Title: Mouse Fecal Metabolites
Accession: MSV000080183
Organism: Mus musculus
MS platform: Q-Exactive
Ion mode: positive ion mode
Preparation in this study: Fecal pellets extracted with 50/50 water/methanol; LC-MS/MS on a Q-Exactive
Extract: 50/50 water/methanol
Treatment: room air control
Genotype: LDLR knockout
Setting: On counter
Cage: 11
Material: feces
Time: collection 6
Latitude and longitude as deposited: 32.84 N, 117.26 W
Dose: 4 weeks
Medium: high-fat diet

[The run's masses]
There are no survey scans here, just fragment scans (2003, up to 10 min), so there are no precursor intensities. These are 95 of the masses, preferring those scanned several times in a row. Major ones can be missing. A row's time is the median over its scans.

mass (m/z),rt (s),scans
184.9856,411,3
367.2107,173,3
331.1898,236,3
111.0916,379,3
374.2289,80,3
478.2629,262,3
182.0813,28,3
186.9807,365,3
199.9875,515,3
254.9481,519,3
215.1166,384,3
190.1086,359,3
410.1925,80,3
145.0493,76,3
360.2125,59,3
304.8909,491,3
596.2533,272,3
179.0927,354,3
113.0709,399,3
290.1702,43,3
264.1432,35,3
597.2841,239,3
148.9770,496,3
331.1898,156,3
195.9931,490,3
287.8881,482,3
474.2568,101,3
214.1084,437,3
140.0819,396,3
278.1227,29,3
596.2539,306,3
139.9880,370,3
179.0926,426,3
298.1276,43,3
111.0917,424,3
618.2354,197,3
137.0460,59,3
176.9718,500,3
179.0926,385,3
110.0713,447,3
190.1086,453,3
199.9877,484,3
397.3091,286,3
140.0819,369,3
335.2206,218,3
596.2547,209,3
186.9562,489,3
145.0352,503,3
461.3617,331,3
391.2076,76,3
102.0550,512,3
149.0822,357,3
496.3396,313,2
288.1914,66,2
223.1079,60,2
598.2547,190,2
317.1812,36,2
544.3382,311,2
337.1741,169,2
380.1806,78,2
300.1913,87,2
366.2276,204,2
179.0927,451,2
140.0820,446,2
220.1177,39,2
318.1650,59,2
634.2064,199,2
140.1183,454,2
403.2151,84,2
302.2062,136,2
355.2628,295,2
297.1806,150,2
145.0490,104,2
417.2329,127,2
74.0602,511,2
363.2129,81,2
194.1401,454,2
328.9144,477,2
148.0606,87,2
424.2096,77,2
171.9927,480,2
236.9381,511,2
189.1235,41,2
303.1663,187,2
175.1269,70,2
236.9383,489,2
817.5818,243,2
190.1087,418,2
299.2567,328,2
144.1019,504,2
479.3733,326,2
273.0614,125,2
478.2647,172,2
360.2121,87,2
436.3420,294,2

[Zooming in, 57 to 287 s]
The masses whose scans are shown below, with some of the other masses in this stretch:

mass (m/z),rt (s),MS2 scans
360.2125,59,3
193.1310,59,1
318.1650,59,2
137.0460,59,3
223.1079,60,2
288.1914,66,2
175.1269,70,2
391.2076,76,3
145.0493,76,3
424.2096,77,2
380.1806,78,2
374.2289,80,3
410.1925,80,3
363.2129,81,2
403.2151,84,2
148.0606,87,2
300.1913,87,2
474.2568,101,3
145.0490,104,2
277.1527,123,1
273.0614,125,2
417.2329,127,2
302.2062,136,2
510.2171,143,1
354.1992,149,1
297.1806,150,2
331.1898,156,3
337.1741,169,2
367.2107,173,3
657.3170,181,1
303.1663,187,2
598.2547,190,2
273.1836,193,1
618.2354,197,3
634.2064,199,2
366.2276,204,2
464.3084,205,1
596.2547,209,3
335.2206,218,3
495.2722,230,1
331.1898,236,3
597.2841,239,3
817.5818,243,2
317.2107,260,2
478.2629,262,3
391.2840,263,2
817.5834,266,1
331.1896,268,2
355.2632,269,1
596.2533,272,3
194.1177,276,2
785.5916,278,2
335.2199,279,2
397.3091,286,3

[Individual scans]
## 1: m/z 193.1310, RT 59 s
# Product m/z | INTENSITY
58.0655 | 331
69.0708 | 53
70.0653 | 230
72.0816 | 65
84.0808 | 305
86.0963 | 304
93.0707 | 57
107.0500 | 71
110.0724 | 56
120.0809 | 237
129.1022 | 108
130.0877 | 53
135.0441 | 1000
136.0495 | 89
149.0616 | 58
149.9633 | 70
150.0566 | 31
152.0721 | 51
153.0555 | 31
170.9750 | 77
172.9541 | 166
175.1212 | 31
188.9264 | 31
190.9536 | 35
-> C9H18N2NaO+; most likely C9H18N2O as [M+Na]+. No structure assigned. This ion alone may not settle the call.
Peaks:
129.1022 = C6H13N2O+ (loss of C3H5Na)
120.0809 = C8H10N+
93.0707 = C7H9+
86.0963 = C5H12N+
84.0808 = C5H10N+
72.0816 = C4H10N+
70.0653 = C4H8N+
69.0708 = C5H9+
58.0655 = C3H8N+

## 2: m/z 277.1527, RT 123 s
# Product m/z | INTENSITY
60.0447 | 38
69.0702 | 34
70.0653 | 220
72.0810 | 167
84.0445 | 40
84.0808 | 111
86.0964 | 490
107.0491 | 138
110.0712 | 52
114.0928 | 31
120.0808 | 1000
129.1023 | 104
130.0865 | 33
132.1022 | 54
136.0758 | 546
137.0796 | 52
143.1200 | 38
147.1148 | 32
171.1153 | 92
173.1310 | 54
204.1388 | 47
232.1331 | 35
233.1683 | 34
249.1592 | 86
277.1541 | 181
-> [M+H]+ of C15H20N2O3; probably Cyclo(Tyr-Leu), CC(C)CC1NC(=O)C(Cc2ccc(O)cc2)NC1=O or a near isomer. Class: Carboxylic acids and derivatives.
Chance of each structure for C15H20N2O3 [M+H]+:
0.43 Cyclo(Tyr-Leu), CC(C)CC1NC(=O)C(Cc2ccc(O)cc2)NC1=O
0.07 CCC(C)C1NC(=O)C(Cc2ccc(O)cc2)NC1=O
0.50 other
Peaks:
277.1541 = C15H21N2O3+ (precursor)
249.1592 = C14H21N2O2+ (loss of CO)
204.1388 = C13H18NO+ (loss of C2H3NO2)
136.0758 = C8H10NO+
132.1022 = C6H14NO2+
129.1023 = C6H13N2O+
120.0808 = C8H10N+
107.0491 = C7H7O+
86.0964 = C5H12N+
84.0808 = C5H10N+
84.0445 = C4H6NO+
72.0810 = C4H10N+
70.0653 = C4H8N+

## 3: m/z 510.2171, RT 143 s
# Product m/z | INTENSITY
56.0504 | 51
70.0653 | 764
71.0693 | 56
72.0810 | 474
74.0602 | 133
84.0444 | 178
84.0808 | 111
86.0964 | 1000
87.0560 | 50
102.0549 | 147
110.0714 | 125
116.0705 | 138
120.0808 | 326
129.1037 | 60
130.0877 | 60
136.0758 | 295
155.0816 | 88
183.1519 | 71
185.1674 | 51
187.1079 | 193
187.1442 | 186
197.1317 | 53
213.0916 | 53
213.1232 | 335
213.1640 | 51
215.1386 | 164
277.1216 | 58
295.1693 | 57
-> By mass alone: 120.0808 C8H10N+, 116.0705 C5H10NO2+, 102.0549 C4H8NO2+, 87.0560 C3H7N2O+, 86.0964 C5H12N+, 84.0808 C5H10N+, 84.0444 C4H6NO+, 74.0602 C3H8NO+, 72.0810 C4H10N+, 70.0653 C4H8N+, 56.0504 C3H6N+.

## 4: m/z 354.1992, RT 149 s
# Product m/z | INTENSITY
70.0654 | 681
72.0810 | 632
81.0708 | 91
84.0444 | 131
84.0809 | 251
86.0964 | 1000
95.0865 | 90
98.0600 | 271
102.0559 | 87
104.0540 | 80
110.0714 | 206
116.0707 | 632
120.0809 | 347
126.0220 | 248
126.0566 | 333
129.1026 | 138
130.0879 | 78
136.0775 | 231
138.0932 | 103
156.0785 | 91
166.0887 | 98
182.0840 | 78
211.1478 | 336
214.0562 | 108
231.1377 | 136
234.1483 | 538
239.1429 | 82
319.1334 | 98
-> By mass alone: 120.0809 C8H10N+, 116.0707 C5H10NO2+, 102.0559 C4H8NO2+, 95.0865 C7H11+, 86.0964 C5H12N+, 84.0809 C5H10N+, 84.0444 C4H6NO+, 81.0708 C6H9+, 72.0810 C4H10N+, 70.0654 C4H8N+.

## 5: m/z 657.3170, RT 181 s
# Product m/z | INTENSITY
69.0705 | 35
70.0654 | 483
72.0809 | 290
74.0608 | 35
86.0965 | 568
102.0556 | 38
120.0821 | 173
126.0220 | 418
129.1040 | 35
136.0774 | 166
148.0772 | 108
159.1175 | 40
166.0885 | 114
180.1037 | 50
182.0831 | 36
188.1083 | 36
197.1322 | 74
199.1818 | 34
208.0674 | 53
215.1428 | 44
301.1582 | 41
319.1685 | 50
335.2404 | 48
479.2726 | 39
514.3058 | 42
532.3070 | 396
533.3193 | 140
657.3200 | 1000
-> By mass alone: 159.1175 C12H15+, 102.0556 C4H8NO2+, 86.0965 C5H12N+, 74.0608 C3H8NO+, 72.0809 C4H10N+, 70.0654 C4H8N+, 69.0705 C5H9+.

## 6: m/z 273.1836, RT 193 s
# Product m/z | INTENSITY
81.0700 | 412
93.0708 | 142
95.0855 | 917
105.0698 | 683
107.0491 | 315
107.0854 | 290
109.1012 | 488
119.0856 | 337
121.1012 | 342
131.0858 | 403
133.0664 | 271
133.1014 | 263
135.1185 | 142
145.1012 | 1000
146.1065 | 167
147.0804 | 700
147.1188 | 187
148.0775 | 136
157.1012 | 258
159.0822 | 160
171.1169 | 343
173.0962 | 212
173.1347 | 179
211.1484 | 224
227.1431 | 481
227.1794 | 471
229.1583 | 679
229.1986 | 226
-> Neutral losses: CH2O2 to 227.1794, C2H6O to 227.1431. Ranked ion formulas (unconfirmed): C18H25O2+, score 0.71. Under C18H25O2+: assigned ions: 229.1583 C16H21O+, 227.1794 C17H23+, 227.1431 C16H19O+, 211.1484 C16H19+, 173.0962 C12H13O+, 171.1169 C13H15+, 157.1012 C12H13+, 147.0804 C10H11O+, 145.1012 C11H13+, 133.1014 C10H13+, 131.0858 C10H11+, 121.1012 C9H13+, 119.0856 C9H11+, 109.1012 C8H13+, 107.0854 C8H11+, 107.0491 C7H7O+, 105.0698 C8H9+, 95.0855 C7H11+, 93.0708 C7H9+, 81.0700 C6H9+.

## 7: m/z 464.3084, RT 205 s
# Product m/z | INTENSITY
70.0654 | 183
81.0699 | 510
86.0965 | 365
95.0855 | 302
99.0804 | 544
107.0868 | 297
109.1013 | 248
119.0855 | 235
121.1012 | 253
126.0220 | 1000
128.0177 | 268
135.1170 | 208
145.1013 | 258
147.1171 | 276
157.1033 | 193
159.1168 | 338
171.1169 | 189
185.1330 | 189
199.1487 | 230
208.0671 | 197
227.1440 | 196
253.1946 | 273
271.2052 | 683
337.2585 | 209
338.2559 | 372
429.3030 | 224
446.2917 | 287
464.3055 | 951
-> By mass alone: 171.1169 C13H15+, 159.1168 C12H15+, 147.1171 C11H15+, 145.1013 C11H13+, 135.1170 C10H15+, 121.1012 C9H13+, 119.0855 C9H11+, 109.1013 C8H13+, 95.0855 C7H11+, 86.0965 C5H12N+, 81.0699 C6H9+, 70.0654 C4H8N+.

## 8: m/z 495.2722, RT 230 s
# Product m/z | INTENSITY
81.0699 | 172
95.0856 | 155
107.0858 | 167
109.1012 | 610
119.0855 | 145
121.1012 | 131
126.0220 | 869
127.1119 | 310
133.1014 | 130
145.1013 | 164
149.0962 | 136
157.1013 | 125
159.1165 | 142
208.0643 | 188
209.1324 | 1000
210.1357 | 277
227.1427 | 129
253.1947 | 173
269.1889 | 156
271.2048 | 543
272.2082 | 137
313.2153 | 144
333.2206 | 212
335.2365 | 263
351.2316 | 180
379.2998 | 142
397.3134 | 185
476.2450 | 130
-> Neutral losses: C6H10O5 to 333.2206. By mass alone: 159.1165 C12H15+, 157.1013 C12H13+, 145.1013 C11H13+, 133.1014 C10H13+, 121.1012 C9H13+, 119.0855 C9H11+, 109.1012 C8H13+, 107.0858 C8H11+, 95.0856 C7H11+, 81.0699 C6H9+.

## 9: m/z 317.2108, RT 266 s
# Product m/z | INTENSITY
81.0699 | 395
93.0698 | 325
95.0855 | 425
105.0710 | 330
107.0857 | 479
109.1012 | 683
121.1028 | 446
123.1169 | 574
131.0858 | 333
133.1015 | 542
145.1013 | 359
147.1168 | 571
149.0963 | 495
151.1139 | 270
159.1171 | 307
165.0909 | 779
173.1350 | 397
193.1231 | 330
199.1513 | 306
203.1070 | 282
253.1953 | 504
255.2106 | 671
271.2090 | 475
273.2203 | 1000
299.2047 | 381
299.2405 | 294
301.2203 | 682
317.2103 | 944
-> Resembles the [M+H-H2O]+ spectrum of a known compound (C=C1CCC2C(C)(C(=O)O)CCCC2(C)C1CCC(=CCO)CO, m/z 319.2268); the precursor differs by -H2. 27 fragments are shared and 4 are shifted. Ion formula C20H29O3+. The formula is firmer than the structure.
Peaks:
317.2103 = C20H29O3+ (precursor)
273.2203 = C19H29O+ (loss of CO2)
255.2106 = C19H27+ (loss of CH2O3)
253.1953 = C19H25+ (loss of CH2O2 + H2O)
193.1231 = C12H17O2+
159.1171 = C12H15+
149.0963 = C10H13O+
147.1168 = C11H15+
145.1013 = C11H13+
133.1015 = C10H13+
131.0858 = C10H11+
123.1169 = C9H15+
109.1012 = C8H13+
107.0857 = C8H11+
105.0710 = C8H9+
95.0855 = C7H11+
93.0698 = C7H9+
81.0699 = C6H9+

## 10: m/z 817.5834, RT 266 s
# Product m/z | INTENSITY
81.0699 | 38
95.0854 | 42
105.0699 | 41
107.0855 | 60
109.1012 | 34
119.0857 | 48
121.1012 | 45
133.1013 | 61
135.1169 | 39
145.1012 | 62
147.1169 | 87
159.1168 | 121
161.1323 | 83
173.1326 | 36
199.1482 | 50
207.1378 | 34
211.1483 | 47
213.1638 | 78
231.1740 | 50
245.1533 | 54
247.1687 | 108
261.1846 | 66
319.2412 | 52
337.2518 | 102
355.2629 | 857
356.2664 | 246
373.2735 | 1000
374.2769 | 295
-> The ion is C48H81O10+. Class: Steroids and steroid derivatives.
Peaks:
373.2735 = C24H37O3+
355.2629 = C24H35O2+
337.2518 = C24H33O+
319.2412 = C24H31+
261.1846 = C17H25O2+
247.1687 = C16H23O2+
245.1533 = C16H21O2+
231.1740 = C16H23O+
213.1638 = C16H21+
211.1483 = C16H19+
199.1482 = C15H19+
161.1323 = C12H17+
159.1168 = C12H15+
147.1169 = C11H15+
145.1012 = C11H13+
133.1013 = C10H13+
121.1012 = C9H13+
119.0857 = C9H11+
107.0855 = C8H11+
105.0699 = C8H9+
95.0854 = C7H11+

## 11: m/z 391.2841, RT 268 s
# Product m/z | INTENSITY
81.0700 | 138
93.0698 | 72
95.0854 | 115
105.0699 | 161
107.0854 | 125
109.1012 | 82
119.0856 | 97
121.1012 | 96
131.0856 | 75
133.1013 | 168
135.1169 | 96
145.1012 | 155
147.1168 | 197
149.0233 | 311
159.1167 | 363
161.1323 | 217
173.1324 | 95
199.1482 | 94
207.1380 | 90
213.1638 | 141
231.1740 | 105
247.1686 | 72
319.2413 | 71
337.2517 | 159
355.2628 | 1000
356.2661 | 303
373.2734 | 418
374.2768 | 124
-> C24H39O4+; most likely C24H38O4 as [M+H]+. No structure assigned. Class: Steroids and steroid derivatives.
Chance of each structure for C24H38O4 [M+H]+:
0.09 CC(CCC(=O)O)C1CCC2C3CC(=O)C4CC(O)CCC4(C)C3CCC12C
0.05 3beta,7beta-Dihydroxychol-5-en-24-oic Acid, CC(CCC(=O)O)C1CCC2C3C(O)C=C4CC(O)CCC4(C)C3CCC12C
0.86 other
Peaks:
373.2734 = C24H37O3+ (loss of H2O)
355.2628 = C24H35O2+ (loss of 2 H2O)
337.2517 = C24H33O+ (loss of 3 H2O)
319.2413 = C24H31+
247.1686 = C16H23O2+
231.1740 = C16H23O+
213.1638 = C16H21+
207.1380 = C13H19O2+
199.1482 = C15H19+
173.1324 = C13H17+
161.1323 = C12H17+
159.1167 = C12H15+
149.0233 = C8H5O3+
147.1168 = C11H15+
145.1012 = C11H13+
135.1169 = C10H15+
133.1013 = C10H13+
131.0856 = C10H11+
121.1012 = C9H13+
119.0856 = C9H11+
109.1012 = C8H13+
107.0854 = C8H11+
105.0699 = C8H9+
95.0854 = C7H11+
93.0698 = C7H9+
81.0700 = C6H9+

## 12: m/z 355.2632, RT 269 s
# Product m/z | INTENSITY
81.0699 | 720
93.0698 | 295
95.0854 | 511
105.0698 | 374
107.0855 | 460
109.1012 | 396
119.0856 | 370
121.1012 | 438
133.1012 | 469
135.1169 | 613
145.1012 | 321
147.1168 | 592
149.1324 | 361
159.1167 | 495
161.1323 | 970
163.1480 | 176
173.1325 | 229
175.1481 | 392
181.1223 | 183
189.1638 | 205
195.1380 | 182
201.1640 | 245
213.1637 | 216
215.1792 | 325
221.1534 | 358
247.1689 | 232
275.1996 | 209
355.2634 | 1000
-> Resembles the [M+H-2H2O]+ spectrum of ChenoDeoxyCholic acid (CC(CCC(=O)O)C1CCC2C3C(O)CC4CC(O)CCC4(C)C3CCC12C, m/z 357.2788); the precursor differs by -H2. (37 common, 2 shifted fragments) Ion formula C24H35O2+. Treat the relationship as a lead only.
Peaks:
355.2634 = C24H35O2+ (precursor)
275.1996 = C18H27O2+ (loss of C6H8)
247.1689 = C16H23O2+
221.1534 = C14H21O2+
215.1792 = C16H23+
213.1637 = C16H21+
201.1640 = C15H21+
195.1380 = C12H19O2+
189.1638 = C14H21+
181.1223 = C11H17O2+
175.1481 = C13H19+
173.1325 = C13H17+
163.1480 = C12H19+
161.1323 = C12H17+
159.1167 = C12H15+
149.1324 = C11H17+
147.1168 = C11H15+
145.1012 = C11H13+
135.1169 = C10H15+
133.1012 = C10H13+
121.1012 = C9H13+
119.0856 = C9H11+
109.1012 = C8H13+
107.0855 = C8H11+
105.0698 = C8H9+
95.0854 = C7H11+
93.0698 = C7H9+
81.0699 = C6H9+

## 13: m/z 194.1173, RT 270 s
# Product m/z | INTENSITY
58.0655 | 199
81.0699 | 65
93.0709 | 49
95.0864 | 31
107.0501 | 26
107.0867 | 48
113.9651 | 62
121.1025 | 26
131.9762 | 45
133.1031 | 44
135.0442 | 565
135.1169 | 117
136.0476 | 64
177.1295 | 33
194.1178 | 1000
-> The ion is C11H16NO2+.
Peaks:
194.1178 = C11H16NO2+ (precursor)
135.1169 = C10H15+ (loss of CHNO2)
135.0442 = C8H7O2+ (loss of C3H9N)
107.0501 = C7H7O+ (loss of C4H9NO)
95.0864 = C7H11+ (loss of C4H5NO2)
93.0709 = C7H9+
81.0699 = C6H9+
58.0655 = C3H8N+

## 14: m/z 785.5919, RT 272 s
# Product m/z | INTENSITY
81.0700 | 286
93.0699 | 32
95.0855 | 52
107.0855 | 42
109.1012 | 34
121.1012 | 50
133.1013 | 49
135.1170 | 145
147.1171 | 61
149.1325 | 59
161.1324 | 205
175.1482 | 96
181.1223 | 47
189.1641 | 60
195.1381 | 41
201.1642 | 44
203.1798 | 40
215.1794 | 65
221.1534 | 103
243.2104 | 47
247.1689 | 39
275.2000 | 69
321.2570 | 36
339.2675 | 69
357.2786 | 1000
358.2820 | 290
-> The ion is C48H81O8+. Class: Steroids and steroid derivatives.
Peaks:
357.2786 = C24H37O2+
339.2675 = C24H35O+
275.2000 = C18H27O2+
243.2104 = C18H27+
221.1534 = C14H21O2+
215.1794 = C16H23+
203.1798 = C15H23+
201.1642 = C15H21+
195.1381 = C12H19O2+
189.1641 = C14H21+
181.1223 = C11H17O2+
175.1482 = C13H19+
161.1324 = C12H17+
149.1325 = C11H17+
147.1171 = C11H15+
135.1170 = C10H15+
133.1013 = C10H13+
121.1012 = C9H13+
107.0855 = C8H11+
95.0855 = C7H11+
81.0700 = C6H9+

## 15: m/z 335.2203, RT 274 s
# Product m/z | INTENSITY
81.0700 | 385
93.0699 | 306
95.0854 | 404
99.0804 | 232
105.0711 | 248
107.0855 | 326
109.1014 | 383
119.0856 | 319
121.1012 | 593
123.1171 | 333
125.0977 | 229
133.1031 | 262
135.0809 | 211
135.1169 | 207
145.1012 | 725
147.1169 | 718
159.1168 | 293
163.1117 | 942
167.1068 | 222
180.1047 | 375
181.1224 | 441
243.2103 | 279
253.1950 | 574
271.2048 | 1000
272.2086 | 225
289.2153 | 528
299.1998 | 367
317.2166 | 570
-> C20H31O4+; most likely C20H30O4 as [M+H]+. No structure assigned.
Chance of each structure for C20H30O4 [M+H]+:
0.14 C=CC1(C)CC(O)C2(CCC3C(C)(C(=O)O)CCCC3(C)C2=O)C1
0.06 CC1(C(=O)O)CCCC2(C)C3CCC4CC3(CCC12)CC4C(=O)O
0.05 CC(C)C1=CC23CCC4C(C)(C(=O)O)CCCC4(C)C2CC1OO3
0.04 CC1C(=O)C23CCC4C(C)(C(=O)O)CCCC4(C)C2(O)CCC1C3
0.03 Agathic acid, C=C1CCC2C(C)(C(=O)O)CCCC2(C)C1CCC(C)=CC(=O)O
0.68 other
Peaks:
299.1998 = C20H27O2+ (loss of 2 H2O)
289.2153 = C19H29O2+ (loss of CH2O2)
271.2048 = C19H27O+ (loss of CH2O2 + H2O)
253.1950 = C19H25+
243.2103 = C18H27+ (loss of C2H4O4)
181.1224 = C11H17O2+
167.1068 = C10H15O2+
163.1117 = C11H15O+
159.1168 = C12H15+
147.1169 = C11H15+
145.1012 = C11H13+
135.1169 = C10H15+
135.0809 = C9H11O+
123.1171 = C9H15+
121.1012 = C9H13+
119.0856 = C9H11+
109.1014 = C8H13+
107.0855 = C8H11+
99.0804 = C6H11O+
95.0854 = C7H11+
93.0699 = C7H9+
81.0700 = C6H9+

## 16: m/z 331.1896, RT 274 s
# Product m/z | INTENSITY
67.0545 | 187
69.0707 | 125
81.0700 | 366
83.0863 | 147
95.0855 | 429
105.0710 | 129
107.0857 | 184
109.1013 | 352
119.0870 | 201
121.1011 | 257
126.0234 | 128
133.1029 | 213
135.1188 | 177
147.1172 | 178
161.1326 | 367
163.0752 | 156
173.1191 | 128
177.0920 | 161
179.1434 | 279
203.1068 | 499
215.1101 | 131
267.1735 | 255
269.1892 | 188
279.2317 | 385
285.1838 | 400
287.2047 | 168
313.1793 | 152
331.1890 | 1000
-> C20H27O4+; most likely C20H26O4 as [M+H]+. No structure assigned.
Peaks:
331.1890 = C20H27O4+ (precursor)
313.1793 = C20H25O3+ (loss of H2O)
285.1838 = C19H25O2+ (loss of CH2O2)
269.1892 = C19H25O+ (loss of CH2O3)
267.1735 = C19H23O+ (loss of CH2O2 + H2O)
203.1068 = C13H15O2+
179.1434 = C12H19O+
177.0920 = C11H13O2+
163.0752 = C10H11O2+
161.1326 = C12H17+
147.1172 = C11H15+
121.1011 = C9H13+
109.1013 = C8H13+
107.0857 = C8H11+
105.0710 = C8H9+
95.0855 = C7H11+
83.0863 = C6H11+
81.0700 = C6H9+
69.0707 = C5H9+
67.0545 = C5H7+

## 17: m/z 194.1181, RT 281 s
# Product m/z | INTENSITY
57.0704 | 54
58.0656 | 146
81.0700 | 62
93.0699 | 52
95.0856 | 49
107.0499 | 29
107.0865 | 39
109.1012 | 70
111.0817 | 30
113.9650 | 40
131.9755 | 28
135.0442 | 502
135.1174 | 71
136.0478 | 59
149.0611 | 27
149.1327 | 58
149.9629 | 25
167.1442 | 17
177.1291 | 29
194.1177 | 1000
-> C11H16NO2+; most likely C11H16NO2 as [M]+. No structure assigned.
Chance of each structure for C11H16NO2 [M]+:
0.46 (4-carboxyphenyl)methyl-trimethylazanium, C[N+](C)(C)Cc1ccc(C(=O)O)cc1
0.54 other
Peaks:
194.1177 = C11H16NO2+ (precursor)
135.1174 = C10H15+ (loss of CHNO2)
135.0442 = C8H7O2+ (loss of C3H9N)
109.1012 = C8H13+ (loss of C3H3NO2)
107.0865 = C8H11+ (loss of C3H5NO2)
107.0499 = C7H7O+ (loss of C4H9NO)
95.0856 = C7H11+ (loss of C4H5NO2)
93.0699 = C7H9+
81.0700 = C6H9+
58.0656 = C3H8N+
57.0704 = C4H9+

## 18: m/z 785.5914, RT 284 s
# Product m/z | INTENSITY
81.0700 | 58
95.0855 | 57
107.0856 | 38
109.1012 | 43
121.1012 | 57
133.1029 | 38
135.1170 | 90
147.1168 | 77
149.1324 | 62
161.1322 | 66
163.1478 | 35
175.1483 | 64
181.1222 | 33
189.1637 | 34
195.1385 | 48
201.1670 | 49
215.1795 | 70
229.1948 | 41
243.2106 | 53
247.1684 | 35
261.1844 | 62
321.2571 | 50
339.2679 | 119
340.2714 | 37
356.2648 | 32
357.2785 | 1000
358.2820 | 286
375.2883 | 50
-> The ion is C48H81O8+. Class: Steroids and steroid derivatives.
Peaks:
375.2883 = C24H39O3+
357.2785 = C24H37O2+
339.2679 = C24H35O+
321.2571 = C24H33+
261.1844 = C17H25O2+
243.2106 = C18H27+
229.1948 = C17H25+
215.1795 = C16H23+
195.1385 = C12H19O2+
175.1483 = C13H19+
161.1322 = C12H17+
149.1324 = C11H17+
147.1168 = C11H15+
135.1170 = C10H15+
121.1012 = C9H13+
109.1012 = C8H13+
95.0855 = C7H11+
81.0700 = C6H9+

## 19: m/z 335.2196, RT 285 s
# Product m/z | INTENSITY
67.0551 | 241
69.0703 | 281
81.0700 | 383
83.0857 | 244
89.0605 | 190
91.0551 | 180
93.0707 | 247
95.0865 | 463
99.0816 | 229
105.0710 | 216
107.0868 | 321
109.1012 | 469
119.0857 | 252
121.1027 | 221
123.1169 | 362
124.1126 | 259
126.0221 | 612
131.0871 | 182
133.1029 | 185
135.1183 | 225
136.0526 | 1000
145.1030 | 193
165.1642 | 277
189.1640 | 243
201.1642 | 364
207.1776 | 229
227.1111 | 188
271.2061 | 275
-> By mass alone: 165.1642 C12H21+, 124.1126 C8H14N+, 123.1169 C9H15+, 119.0857 C9H11+, 109.1012 C8H13+, 105.0710 C8H9+, 99.0816 C6H11O+, 95.0865 C7H11+, 93.0707 C7H9+, 91.0551 C7H7+, 89.0605 C4H9O2+, 83.0857 C6H11+, 81.0700 C6H9+, 69.0703 C5H9+, 67.0551 C5H7+.

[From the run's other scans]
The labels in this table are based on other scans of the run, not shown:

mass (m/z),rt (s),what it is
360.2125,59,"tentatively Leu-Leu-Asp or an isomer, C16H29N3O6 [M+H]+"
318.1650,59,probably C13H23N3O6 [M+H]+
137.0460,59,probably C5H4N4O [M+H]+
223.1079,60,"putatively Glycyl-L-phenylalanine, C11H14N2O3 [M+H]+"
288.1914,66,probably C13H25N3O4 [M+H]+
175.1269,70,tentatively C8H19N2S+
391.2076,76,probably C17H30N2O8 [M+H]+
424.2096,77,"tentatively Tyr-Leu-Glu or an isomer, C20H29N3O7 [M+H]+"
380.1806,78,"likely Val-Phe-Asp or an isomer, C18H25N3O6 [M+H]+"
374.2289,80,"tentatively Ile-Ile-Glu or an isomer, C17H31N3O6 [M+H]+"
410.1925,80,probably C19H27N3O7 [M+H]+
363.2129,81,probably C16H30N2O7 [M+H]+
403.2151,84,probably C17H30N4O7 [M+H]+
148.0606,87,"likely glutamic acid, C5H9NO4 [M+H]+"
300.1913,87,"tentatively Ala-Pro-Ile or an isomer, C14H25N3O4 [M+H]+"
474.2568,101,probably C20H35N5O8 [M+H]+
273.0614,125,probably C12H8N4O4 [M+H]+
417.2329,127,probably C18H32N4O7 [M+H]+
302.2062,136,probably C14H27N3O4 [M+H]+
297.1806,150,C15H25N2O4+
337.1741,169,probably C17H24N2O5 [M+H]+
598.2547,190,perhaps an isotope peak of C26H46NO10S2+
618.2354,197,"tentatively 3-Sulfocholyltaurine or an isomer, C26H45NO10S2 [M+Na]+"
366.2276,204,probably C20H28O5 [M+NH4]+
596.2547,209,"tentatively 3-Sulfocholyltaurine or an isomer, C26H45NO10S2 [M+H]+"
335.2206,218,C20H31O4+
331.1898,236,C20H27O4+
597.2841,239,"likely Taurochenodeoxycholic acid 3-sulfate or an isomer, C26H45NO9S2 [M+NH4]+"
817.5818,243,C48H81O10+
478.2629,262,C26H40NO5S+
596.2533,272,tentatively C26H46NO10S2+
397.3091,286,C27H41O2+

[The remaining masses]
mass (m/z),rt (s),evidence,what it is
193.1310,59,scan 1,probably C9H18N2O [M+Na]+
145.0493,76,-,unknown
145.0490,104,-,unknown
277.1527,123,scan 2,"likely Cyclo(Tyr-Leu) or an isomer, C15H20N2O3 [M+H]+"
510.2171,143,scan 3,unknown
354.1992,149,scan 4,unknown
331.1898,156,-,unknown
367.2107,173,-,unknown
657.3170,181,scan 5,unknown
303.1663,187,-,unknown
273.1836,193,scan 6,unknown
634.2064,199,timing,probably [M+K]+ of the molecule that gives 618.2354 (tentatively 3-Sulfocholyltaurine or an isomer)
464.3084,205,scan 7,unknown
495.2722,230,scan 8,unknown
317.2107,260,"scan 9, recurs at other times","C20H29O3+ (perhaps background, or a peak's tail)"
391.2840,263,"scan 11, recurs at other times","probably C24H38O4 [M+H]+ (perhaps background, or a peak's tail)"
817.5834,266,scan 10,C48H81O10+
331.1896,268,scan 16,probably C20H26O4 [M+H]+
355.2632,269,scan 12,C24H35O2+
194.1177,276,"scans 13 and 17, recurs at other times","probably C11H16NO2 [M]+ (perhaps background, or a peak's tail)"
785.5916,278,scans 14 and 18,C48H81O8+
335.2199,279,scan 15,probably C20H30O4 [M+H]+

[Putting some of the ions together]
- At 197 s, 2 masses probably come from one molecule, tentatively 3-Sulfocholyltaurine or an isomer (C26H45NO10S2): 618.2354 [M+Na]+ and 634.2064 [M+K]+.